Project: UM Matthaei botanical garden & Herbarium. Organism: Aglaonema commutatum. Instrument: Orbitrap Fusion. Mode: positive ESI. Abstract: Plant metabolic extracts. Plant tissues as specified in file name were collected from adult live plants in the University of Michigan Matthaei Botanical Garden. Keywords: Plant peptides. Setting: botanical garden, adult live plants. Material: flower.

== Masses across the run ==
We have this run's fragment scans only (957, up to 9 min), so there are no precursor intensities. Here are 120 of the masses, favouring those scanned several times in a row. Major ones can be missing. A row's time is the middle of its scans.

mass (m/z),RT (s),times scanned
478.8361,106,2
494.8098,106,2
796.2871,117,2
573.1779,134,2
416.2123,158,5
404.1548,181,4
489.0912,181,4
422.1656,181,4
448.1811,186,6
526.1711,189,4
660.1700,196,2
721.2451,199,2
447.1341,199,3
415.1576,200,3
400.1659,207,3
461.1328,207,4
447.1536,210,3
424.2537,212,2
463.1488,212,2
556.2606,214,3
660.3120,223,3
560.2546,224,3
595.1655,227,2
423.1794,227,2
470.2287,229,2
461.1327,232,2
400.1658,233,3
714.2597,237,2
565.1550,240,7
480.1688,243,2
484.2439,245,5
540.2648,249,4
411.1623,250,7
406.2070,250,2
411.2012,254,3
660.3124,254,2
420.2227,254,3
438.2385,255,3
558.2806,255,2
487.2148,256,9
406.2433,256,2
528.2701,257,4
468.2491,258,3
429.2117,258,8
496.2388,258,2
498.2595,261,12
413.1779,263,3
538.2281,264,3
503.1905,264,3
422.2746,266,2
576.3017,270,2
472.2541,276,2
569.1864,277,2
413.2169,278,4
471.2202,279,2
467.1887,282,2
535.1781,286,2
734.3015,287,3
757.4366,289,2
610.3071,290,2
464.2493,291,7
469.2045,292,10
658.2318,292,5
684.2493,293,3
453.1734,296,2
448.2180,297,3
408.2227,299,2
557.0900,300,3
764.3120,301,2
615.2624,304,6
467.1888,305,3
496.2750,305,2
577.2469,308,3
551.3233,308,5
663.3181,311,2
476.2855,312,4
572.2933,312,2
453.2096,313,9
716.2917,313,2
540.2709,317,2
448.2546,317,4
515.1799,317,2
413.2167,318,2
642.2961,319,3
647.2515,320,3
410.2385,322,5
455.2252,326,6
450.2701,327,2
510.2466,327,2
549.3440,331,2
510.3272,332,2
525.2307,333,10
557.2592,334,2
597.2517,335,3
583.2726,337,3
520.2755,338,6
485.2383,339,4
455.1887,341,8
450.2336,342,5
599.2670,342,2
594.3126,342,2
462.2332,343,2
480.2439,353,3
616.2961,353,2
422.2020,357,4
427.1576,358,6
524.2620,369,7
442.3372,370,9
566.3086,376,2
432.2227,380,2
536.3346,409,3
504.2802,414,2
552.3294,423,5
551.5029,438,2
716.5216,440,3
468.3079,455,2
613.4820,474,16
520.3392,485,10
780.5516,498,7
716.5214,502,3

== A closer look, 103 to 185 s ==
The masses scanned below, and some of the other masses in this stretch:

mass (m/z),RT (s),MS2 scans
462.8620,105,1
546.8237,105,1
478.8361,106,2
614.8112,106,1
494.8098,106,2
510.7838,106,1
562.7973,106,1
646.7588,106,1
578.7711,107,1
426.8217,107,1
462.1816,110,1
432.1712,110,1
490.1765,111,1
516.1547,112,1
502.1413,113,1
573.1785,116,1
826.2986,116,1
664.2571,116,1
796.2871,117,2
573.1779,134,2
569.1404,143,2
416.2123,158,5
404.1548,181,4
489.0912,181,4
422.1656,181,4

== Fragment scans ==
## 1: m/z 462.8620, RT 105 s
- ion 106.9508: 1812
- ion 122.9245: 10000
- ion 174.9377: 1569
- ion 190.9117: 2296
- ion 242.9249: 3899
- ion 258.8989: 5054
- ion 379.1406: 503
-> Likely inorganic or metal-containing ion. (p = 0.80)

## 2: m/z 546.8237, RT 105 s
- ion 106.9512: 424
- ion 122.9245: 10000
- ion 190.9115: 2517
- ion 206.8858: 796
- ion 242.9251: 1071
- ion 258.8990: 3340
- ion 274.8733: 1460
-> Likely inorganic or metal-containing ion. (p = 0.80)

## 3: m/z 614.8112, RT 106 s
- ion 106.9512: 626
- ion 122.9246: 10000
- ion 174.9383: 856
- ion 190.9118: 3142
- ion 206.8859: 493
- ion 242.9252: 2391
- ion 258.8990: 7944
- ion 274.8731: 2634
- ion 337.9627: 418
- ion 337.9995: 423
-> Likely inorganic or metal-containing ion. (p = 0.80)

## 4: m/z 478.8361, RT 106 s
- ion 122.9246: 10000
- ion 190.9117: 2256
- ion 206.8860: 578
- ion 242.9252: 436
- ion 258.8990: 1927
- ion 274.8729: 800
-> Likely inorganic or metal-containing ion. (p = 0.80)

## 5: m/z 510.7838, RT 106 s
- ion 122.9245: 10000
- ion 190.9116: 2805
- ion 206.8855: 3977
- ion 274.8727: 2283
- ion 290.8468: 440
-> Likely inorganic or metal-containing ion. (p = 0.80)

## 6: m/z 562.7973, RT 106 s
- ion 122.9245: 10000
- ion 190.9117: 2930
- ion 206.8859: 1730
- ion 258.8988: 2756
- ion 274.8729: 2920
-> Likely inorganic or metal-containing ion. (p = 0.80)

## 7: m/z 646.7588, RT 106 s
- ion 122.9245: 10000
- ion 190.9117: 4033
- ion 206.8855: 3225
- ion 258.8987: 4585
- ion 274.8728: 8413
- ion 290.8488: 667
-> Likely inorganic or metal-containing ion. (p = 0.80)

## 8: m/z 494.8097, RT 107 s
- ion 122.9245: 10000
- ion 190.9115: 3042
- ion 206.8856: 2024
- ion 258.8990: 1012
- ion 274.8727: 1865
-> Likely inorganic or metal-containing ion. (p = 0.80)

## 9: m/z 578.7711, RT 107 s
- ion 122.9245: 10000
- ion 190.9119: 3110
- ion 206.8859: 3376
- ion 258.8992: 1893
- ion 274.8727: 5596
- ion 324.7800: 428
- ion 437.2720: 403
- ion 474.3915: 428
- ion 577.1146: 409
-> Likely inorganic or metal-containing ion. (p = 0.80)

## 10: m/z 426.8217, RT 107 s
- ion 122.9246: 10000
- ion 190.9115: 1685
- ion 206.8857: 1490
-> Likely inorganic or metal-containing ion. (p = 0.80)

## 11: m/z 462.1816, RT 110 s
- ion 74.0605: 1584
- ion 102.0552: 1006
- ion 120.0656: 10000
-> Low-mass fragments fit 120.0656 C4H10NO3+, 102.0552 C4H8NO2+, 74.0605 C3H8NO+. Tentative formulas, best first: C16H32NO14+, score 0.70; C29H24N3O3+, score 0.15; C27H29NO4P+, score 0.09. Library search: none.

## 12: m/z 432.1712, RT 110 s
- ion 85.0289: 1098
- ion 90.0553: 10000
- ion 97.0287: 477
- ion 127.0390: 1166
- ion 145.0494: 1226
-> Tentative formulas, best first: C15H30NO13+, score 0.89. Under C15H30NO13+: assigned ions: 145.0494 C6H9O4+, 127.0390 C6H7O3+, 97.0287 C5H5O2+, 85.0289 C4H5O2+. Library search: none.

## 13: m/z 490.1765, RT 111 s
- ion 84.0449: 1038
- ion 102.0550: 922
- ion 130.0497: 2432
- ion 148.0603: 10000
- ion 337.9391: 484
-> Likely magnesium adduct ion: MgC17H30N4O11+. (p = 0.56)

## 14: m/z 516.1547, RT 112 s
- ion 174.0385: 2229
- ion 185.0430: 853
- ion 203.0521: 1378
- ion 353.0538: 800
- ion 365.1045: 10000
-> Formula: undetermined. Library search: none.

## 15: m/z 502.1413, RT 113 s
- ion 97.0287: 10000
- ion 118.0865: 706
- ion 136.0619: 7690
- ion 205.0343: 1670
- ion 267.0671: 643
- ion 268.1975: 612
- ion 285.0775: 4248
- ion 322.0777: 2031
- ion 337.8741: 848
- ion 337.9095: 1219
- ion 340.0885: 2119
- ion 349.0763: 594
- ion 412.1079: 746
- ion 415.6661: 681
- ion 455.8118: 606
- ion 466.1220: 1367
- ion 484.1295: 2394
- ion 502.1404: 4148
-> Mass differences fit 2 H2O to 466.1220, C6H10O5 to 340.0885, C6H12O6 to 322.0777. Low-mass fragments fit 136.0619 C5H6N5+, 118.0865 C5H12NO2+, 97.0287 C5H5O2+. Often a marker: 136.0619 (protonated adenine); isomers are possible. Formula: undetermined. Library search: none.

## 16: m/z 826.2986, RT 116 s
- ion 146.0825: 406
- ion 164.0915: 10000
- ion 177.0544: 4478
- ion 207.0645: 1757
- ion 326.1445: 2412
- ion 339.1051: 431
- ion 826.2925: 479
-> Ion formula probably C34H52NO22+. A better scan would help confirm this. (p = 0.80).
Peak assignments:
  826.2925 precursor
  326.1445 C12H24NO9+
  207.0645 C11H11O4+
  177.0544 C10H9O3+
  164.0915 C6H14NO4+

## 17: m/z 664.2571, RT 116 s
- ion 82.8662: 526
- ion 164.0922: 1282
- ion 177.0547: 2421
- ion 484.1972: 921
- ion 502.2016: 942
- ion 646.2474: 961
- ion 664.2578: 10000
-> The ion is C30H43NNaO14+. This ion alone may not settle the call. (p = 0.93).
Peak assignments:
  664.2578 precursor
  646.2474 C30H41NNaO13+ (H2O lost)
  502.2016 C21H35NaO12+•
  177.0547 C10H9O3+
  164.0922 C6H14NO4+

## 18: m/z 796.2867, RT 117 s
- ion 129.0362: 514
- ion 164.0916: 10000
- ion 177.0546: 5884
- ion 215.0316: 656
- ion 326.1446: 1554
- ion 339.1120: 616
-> Ion formula probably C33H50NO21+. (p = 0.84).
Peak assignments:
  326.1446 C12H24NO9+
  177.0546 C10H9O3+
  164.0916 C6H14NO4+

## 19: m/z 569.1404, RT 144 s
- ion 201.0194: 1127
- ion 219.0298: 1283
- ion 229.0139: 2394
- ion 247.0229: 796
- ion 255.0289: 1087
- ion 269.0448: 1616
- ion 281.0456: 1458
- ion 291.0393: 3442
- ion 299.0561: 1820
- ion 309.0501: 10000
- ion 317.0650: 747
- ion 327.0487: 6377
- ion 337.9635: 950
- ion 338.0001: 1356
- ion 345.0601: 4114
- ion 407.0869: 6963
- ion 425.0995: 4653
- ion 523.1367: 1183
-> Mass differences fit CH2O2 to 523.1367, C6H10O5 to 407.0869. Formula: undetermined. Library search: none.

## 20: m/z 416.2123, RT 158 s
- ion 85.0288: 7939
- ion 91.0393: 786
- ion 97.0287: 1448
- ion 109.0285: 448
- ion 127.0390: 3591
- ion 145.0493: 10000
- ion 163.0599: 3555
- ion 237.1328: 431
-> Tentatively CCCCOC1OC(CO)C(OC2OC(CO)C(O)C(O)C2O)C(O)C1O or a related isomer (C16H30O11, [M+NH4]+). (p = 0.52).
Possible structures for C16H30O11 [M+NH4]+ (probability):
  CCCCOC1OC(CO)C(OC2OC(CO)C(O)C(O)C2O)C(O)C1O, p=0.34
  not listed, p=0.66
Peak assignments:
  237.1328 C10H21O6+ (C6H13NO5 lost)
  163.0599 C6H11O5+
  145.0493 C6H9O4+
  127.0390 C6H7O3+
  109.0285 C6H5O2+
  97.0287 C5H5O2+
  91.0393 C3H7O3+
  85.0288 C4H5O2+

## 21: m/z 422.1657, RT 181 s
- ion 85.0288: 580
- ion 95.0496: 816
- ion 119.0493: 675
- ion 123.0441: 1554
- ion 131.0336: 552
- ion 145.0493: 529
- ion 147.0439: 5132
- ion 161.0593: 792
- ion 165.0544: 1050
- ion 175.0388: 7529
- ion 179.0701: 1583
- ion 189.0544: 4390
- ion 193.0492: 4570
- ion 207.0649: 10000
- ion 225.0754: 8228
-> C17H24O11, seen as [M+NH4]+. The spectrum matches gardenoside, C1(OC2OC=C(C(=O)OC)C3C=CC(O)(CO)C23)OC(CO)C(O)C(O)C1O (MSI level 2). Ambiguous: Feretoside (COC(=O)C1=COC(OC2OC(CO)C(O)C(O)C2O)C2C(CO)=CC(O)C12) fits too.
Peak assignments:
  225.0754 C11H13O5+ (C6H15NO6 lost)
  207.0649 C11H11O4+
  193.0492 C10H9O4+
  189.0544 C11H9O3+
  179.0701 C10H11O3+
  175.0388 C10H7O3+
  165.0544 C9H9O3+
  161.0593 C10H9O2+
  147.0439 C9H7O2+
  145.0493 C6H9O4+
  131.0336 C5H7O4+
  123.0441 C7H7O2+
  95.0496 C6H7O+
  85.0288 C4H5O2+

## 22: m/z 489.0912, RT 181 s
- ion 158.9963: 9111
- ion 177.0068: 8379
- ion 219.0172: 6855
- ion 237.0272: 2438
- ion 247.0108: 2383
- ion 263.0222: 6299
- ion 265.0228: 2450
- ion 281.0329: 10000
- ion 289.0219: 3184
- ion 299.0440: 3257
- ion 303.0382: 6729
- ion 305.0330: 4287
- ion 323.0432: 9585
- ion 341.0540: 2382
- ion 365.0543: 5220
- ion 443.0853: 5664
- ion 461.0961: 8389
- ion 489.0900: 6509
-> Likely metal adduct ion. (p = 0.51)

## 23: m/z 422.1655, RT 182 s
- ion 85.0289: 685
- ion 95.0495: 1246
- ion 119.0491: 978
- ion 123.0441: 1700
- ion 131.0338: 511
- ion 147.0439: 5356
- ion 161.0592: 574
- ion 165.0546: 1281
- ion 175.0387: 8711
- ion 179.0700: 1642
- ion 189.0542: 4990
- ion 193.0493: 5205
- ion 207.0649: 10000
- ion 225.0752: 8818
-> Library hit: gardenoside; C17H24O11; [M+NH4]+; COC(=O)C1=COC(OC2OC(CO)C(O)C(O)C2O)C2C1C=CC2(O)CO. The spectrum does not separate it from Feretoside (COC(=O)C1=COC(OC2OC(CO)C(O)C(O)C2O)C2C(CO)=CC(O)C12).
Peak assignments:
  225.0752 C11H13O5+ (C6H15NO6 lost)
  207.0649 C11H11O4+
  193.0493 C10H9O4+
  189.0542 C11H9O3+
  179.0700 C10H11O3+
  175.0387 C10H7O3+
  165.0546 C9H9O3+
  161.0592 C10H9O2+
  147.0439 C9H7O2+
  131.0338 C5H7O4+
  123.0441 C7H7O2+
  95.0495 C6H7O+
  85.0289 C4H5O2+

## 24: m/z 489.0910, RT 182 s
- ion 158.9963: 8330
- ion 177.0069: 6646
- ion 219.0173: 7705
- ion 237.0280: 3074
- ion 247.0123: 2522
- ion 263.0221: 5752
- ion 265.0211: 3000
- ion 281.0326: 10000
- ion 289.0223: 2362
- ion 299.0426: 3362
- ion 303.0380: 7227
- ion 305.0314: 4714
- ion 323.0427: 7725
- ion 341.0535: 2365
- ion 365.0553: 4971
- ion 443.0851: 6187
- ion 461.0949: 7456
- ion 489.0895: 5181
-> Likely metal adduct ion. (p = 0.51)

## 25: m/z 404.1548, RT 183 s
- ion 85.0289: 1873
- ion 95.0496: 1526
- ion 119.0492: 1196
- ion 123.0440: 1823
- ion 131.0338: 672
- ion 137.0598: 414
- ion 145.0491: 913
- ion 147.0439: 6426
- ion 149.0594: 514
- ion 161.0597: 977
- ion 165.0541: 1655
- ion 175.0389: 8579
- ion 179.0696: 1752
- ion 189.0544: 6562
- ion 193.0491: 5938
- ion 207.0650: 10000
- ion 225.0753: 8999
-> C17H26NO10+; most likely C17H22O10 as [M+NH4]+. No structure assigned. (p = 0.99).
Possible structures for C17H22O10 [M+NH4]+ (probability):
  COC(=O)C1=COC(OC2OC(CO)C(O)C(O)C2O)C2C(C=O)=CCC12, p=0.21
  COC(=O)C1=COC(OC2OC(CO)C(O)C(O)C2O)C2C1C=CC21CO1 (in silico), p=0.13
  not listed, p=0.66
Peak assignments:
  225.0753 C11H13O5+ (C6H13NO5 lost)
  207.0650 C11H11O4+ (C6H15NO6 lost)
  193.0491 C10H9O4+
  189.0544 C11H9O3+
  179.0696 C10H11O3+
  175.0389 C10H7O3+
  165.0541 C9H9O3+
  161.0597 C10H9O2+
  149.0594 C9H9O2+
  147.0439 C9H7O2+
  145.0491 C6H9O4+
  137.0598 C8H9O2+
  131.0338 C5H7O4+
  123.0440 C7H7O2+
  119.0492 C8H7O+
  95.0496 C6H7O+
  85.0289 C4H5O2+

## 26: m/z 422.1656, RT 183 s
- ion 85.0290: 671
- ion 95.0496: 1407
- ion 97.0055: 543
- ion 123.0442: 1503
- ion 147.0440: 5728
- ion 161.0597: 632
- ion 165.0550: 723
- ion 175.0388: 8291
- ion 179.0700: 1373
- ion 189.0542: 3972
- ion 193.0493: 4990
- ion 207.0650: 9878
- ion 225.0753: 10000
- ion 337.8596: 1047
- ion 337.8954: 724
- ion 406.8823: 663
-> C17H24O11, seen as [M+NH4]+. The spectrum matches gardenoside, COC(=O)C1=COC(OC2OC(CO)C(O)C(O)C2O)C2C1C=CC2(O)CO (MSI level 2). The spectrum does not separate it from Feretoside (COC(=O)C1=COC(OC2OC(CO)C(O)C(O)C2O)C2C(CO)=CC(O)C12).
Peak assignments:
  225.0753 C11H13O5+ (C6H15NO6 lost)
  207.0650 C11H11O4+
  193.0493 C10H9O4+
  189.0542 C11H9O3+
  179.0700 C10H11O3+
  175.0388 C10H7O3+
  165.0550 C9H9O3+
  161.0597 C10H9O2+
  147.0440 C9H7O2+
  123.0442 C7H7O2+
  95.0496 C6H7O+
  85.0290 C4H5O2+

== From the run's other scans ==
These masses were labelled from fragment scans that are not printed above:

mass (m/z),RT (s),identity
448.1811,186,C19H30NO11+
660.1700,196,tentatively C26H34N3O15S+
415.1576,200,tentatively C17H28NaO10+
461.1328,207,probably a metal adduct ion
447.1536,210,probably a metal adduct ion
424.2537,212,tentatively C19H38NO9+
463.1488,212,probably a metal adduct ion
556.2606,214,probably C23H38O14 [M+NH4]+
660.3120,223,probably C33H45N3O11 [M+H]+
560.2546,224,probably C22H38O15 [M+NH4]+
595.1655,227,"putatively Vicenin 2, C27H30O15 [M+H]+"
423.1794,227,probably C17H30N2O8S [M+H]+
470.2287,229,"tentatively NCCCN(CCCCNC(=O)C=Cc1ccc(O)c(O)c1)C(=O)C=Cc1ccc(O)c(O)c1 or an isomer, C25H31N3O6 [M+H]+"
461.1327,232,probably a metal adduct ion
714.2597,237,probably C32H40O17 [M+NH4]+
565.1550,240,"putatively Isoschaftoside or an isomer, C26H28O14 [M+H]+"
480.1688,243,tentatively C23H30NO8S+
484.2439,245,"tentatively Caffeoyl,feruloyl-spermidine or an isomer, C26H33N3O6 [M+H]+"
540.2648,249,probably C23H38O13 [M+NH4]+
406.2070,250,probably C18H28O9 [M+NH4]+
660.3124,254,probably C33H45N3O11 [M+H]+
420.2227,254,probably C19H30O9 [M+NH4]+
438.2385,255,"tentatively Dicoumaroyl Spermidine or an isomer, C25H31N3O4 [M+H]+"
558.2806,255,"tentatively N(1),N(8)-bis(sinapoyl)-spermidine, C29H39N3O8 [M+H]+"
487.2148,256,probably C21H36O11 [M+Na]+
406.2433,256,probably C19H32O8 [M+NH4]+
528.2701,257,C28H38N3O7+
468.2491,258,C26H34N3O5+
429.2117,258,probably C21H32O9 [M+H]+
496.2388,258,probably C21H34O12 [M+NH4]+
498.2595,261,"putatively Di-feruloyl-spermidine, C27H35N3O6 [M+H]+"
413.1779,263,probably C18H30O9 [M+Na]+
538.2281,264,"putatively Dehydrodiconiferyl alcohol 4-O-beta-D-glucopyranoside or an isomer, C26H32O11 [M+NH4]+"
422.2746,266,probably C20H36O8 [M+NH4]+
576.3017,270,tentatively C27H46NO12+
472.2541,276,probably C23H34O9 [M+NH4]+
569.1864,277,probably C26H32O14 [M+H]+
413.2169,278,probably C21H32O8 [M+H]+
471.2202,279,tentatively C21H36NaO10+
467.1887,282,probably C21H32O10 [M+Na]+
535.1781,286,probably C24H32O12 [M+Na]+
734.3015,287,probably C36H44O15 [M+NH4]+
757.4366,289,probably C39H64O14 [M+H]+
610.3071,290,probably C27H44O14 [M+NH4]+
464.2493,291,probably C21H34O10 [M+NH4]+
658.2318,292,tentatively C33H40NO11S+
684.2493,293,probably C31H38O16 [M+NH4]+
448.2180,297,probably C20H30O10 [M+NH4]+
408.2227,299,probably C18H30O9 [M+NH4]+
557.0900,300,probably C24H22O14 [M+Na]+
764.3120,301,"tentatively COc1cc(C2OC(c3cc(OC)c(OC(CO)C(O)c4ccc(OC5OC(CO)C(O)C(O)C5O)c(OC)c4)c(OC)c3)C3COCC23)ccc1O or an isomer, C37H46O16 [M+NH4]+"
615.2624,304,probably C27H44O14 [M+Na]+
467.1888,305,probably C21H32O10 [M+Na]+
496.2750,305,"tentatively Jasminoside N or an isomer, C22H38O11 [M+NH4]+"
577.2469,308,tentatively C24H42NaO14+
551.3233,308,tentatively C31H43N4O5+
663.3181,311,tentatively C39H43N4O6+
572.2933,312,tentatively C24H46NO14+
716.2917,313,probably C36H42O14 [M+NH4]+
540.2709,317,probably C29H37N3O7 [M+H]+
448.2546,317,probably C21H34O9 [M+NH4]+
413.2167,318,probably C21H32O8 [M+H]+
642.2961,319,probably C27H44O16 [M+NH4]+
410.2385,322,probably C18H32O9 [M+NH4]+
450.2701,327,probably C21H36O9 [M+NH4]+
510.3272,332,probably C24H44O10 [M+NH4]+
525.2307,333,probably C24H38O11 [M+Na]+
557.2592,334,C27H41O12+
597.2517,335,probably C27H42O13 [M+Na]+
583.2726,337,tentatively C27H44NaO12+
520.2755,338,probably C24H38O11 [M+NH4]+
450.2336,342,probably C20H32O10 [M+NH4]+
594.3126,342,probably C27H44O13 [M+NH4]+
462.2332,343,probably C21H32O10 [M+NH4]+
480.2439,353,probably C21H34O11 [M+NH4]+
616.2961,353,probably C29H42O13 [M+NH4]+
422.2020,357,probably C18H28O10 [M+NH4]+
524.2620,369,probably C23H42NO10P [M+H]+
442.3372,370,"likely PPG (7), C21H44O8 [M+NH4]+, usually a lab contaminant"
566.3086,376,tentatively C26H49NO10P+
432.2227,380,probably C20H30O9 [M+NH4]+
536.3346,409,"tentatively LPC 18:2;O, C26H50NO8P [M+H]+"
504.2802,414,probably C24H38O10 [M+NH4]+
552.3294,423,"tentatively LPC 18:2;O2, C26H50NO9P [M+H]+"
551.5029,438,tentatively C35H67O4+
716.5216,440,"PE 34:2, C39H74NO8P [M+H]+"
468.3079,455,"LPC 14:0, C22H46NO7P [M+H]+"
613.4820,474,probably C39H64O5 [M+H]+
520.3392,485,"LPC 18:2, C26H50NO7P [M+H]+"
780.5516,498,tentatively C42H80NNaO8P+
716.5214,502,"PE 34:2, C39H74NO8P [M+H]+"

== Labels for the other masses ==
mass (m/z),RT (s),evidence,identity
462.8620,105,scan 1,probably an inorganic or metal-containing ion
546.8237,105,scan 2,probably an inorganic or metal-containing ion
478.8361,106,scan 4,probably an inorganic or metal-containing ion
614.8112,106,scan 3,probably an inorganic or metal-containing ion
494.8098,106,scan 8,probably an inorganic or metal-containing ion
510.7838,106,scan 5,probably an inorganic or metal-containing ion
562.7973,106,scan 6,probably an inorganic or metal-containing ion
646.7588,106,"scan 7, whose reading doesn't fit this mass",unassigned
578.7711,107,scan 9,probably an inorganic or metal-containing ion
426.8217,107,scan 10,probably an inorganic or metal-containing ion
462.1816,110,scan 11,unassigned
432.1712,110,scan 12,unassigned
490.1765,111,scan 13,probably a magnesium adduct ion
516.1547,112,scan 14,unassigned
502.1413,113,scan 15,unassigned
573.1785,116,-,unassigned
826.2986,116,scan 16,tentatively C34H52NO22+
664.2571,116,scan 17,probably C30H43NNaO14+
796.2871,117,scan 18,tentatively C33H50NO21+
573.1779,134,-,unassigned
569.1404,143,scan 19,unassigned
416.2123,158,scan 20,"tentatively CCCCOC1OC(CO)C(OC2OC(CO)C(O)C(O)C2O)C(O)C1O or an isomer, C16H30O11 [M+NH4]+"
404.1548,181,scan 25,probably C17H22O10 [M+NH4]+
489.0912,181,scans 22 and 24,probably a metal adduct ion
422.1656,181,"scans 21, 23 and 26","putatively gardenoside or an isomer, C17H24O11 [M+NH4]+"
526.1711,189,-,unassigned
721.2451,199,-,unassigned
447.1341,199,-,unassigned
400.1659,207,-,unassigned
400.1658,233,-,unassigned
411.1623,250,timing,probably [M+Na]+ of the molecule that gives 406.2070 (C18H28O9)
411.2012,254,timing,probably [M+H-H2O]+ of the molecule that gives 429.2117 (C21H32O9)
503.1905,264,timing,probably [M+H-H2O]+ of the molecule that gives 538.2281 (C26H32O11)
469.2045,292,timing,probably [M+Na]+ of the molecule that gives 464.2493 (C21H34O10)
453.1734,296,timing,probably [M+Na]+ of the molecule that gives 448.2180 (C20H30O10)
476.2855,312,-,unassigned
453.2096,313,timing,probably [M+Na]+ of the molecule that gives 448.2546 (C21H34O9)
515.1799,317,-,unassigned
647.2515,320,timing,probably [M+Na]+ of the molecule that gives 642.2961 (C27H44O16)
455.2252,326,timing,probably [M+Na]+ of the molecule that gives 450.2701 (C21H36O9)
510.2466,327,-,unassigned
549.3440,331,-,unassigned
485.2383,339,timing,probably [M+H-H2O]+ of the molecule that gives 520.2755 (C24H38O11)
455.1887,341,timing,probably [M+Na]+ of the molecule that gives 450.2336 (C20H32O10)
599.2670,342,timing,probably [M+Na]+ of the molecule that gives 594.3126 (C27H44O13)
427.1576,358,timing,probably [M+Na]+ of the molecule that gives 422.2020 (C18H28O10)

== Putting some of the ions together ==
- At 250 s, 2 masses probably come from one molecule, C18H28O9: 406.2070 [M+NH4]+ and 411.1623 [M+Na]+.
- At 258 s, 2 masses probably come from one molecule, C21H32O9: 429.2117 [M+H]+ and 411.2012 [M+H-H2O]+.
- At 264 s, 2 masses probably come from one molecule, putatively Dehydrodiconiferyl alcohol 4-O-beta-D-glucopyranoside or an isomer (C26H32O11): 538.2281 [M+NH4]+ and 503.1905 [M+H-H2O]+.
- At 291 s, 2 masses probably come from one molecule, C21H34O10: 464.2493 [M+NH4]+ and 469.2045 [M+Na]+.
- At 297 s, 2 masses probably come from one molecule, C20H30O10: 448.2180 [M+NH4]+ and 453.1734 [M+Na]+.
- At 317 s, 2 masses probably come from one molecule, C21H34O9: 448.2546 [M+NH4]+ and 453.2096 [M+Na]+.
- At 319 s, 2 masses probably come from one molecule, C27H44O16: 642.2961 [M+NH4]+ and 647.2515 [M+Na]+.
- At 327 s, 2 masses probably come from one molecule, C21H36O9: 450.2701 [M+NH4]+ and 455.2252 [M+Na]+.
- At 338 s, 2 masses probably come from one molecule, C24H38O11: 520.2755 [M+NH4]+ and 485.2383 [M+H-H2O]+.
- At 342 s, 2 masses probably come from one molecule, C20H32O10: 450.2336 [M+NH4]+ and 455.1887 [M+Na]+.
- At 342 s, 2 masses probably come from one molecule, C27H44O13: 594.3126 [M+NH4]+ and 599.2670 [M+Na]+.
- At 357 s, 2 masses probably come from one molecule, C18H28O10: 422.2020 [M+NH4]+ and 427.1576 [M+Na]+.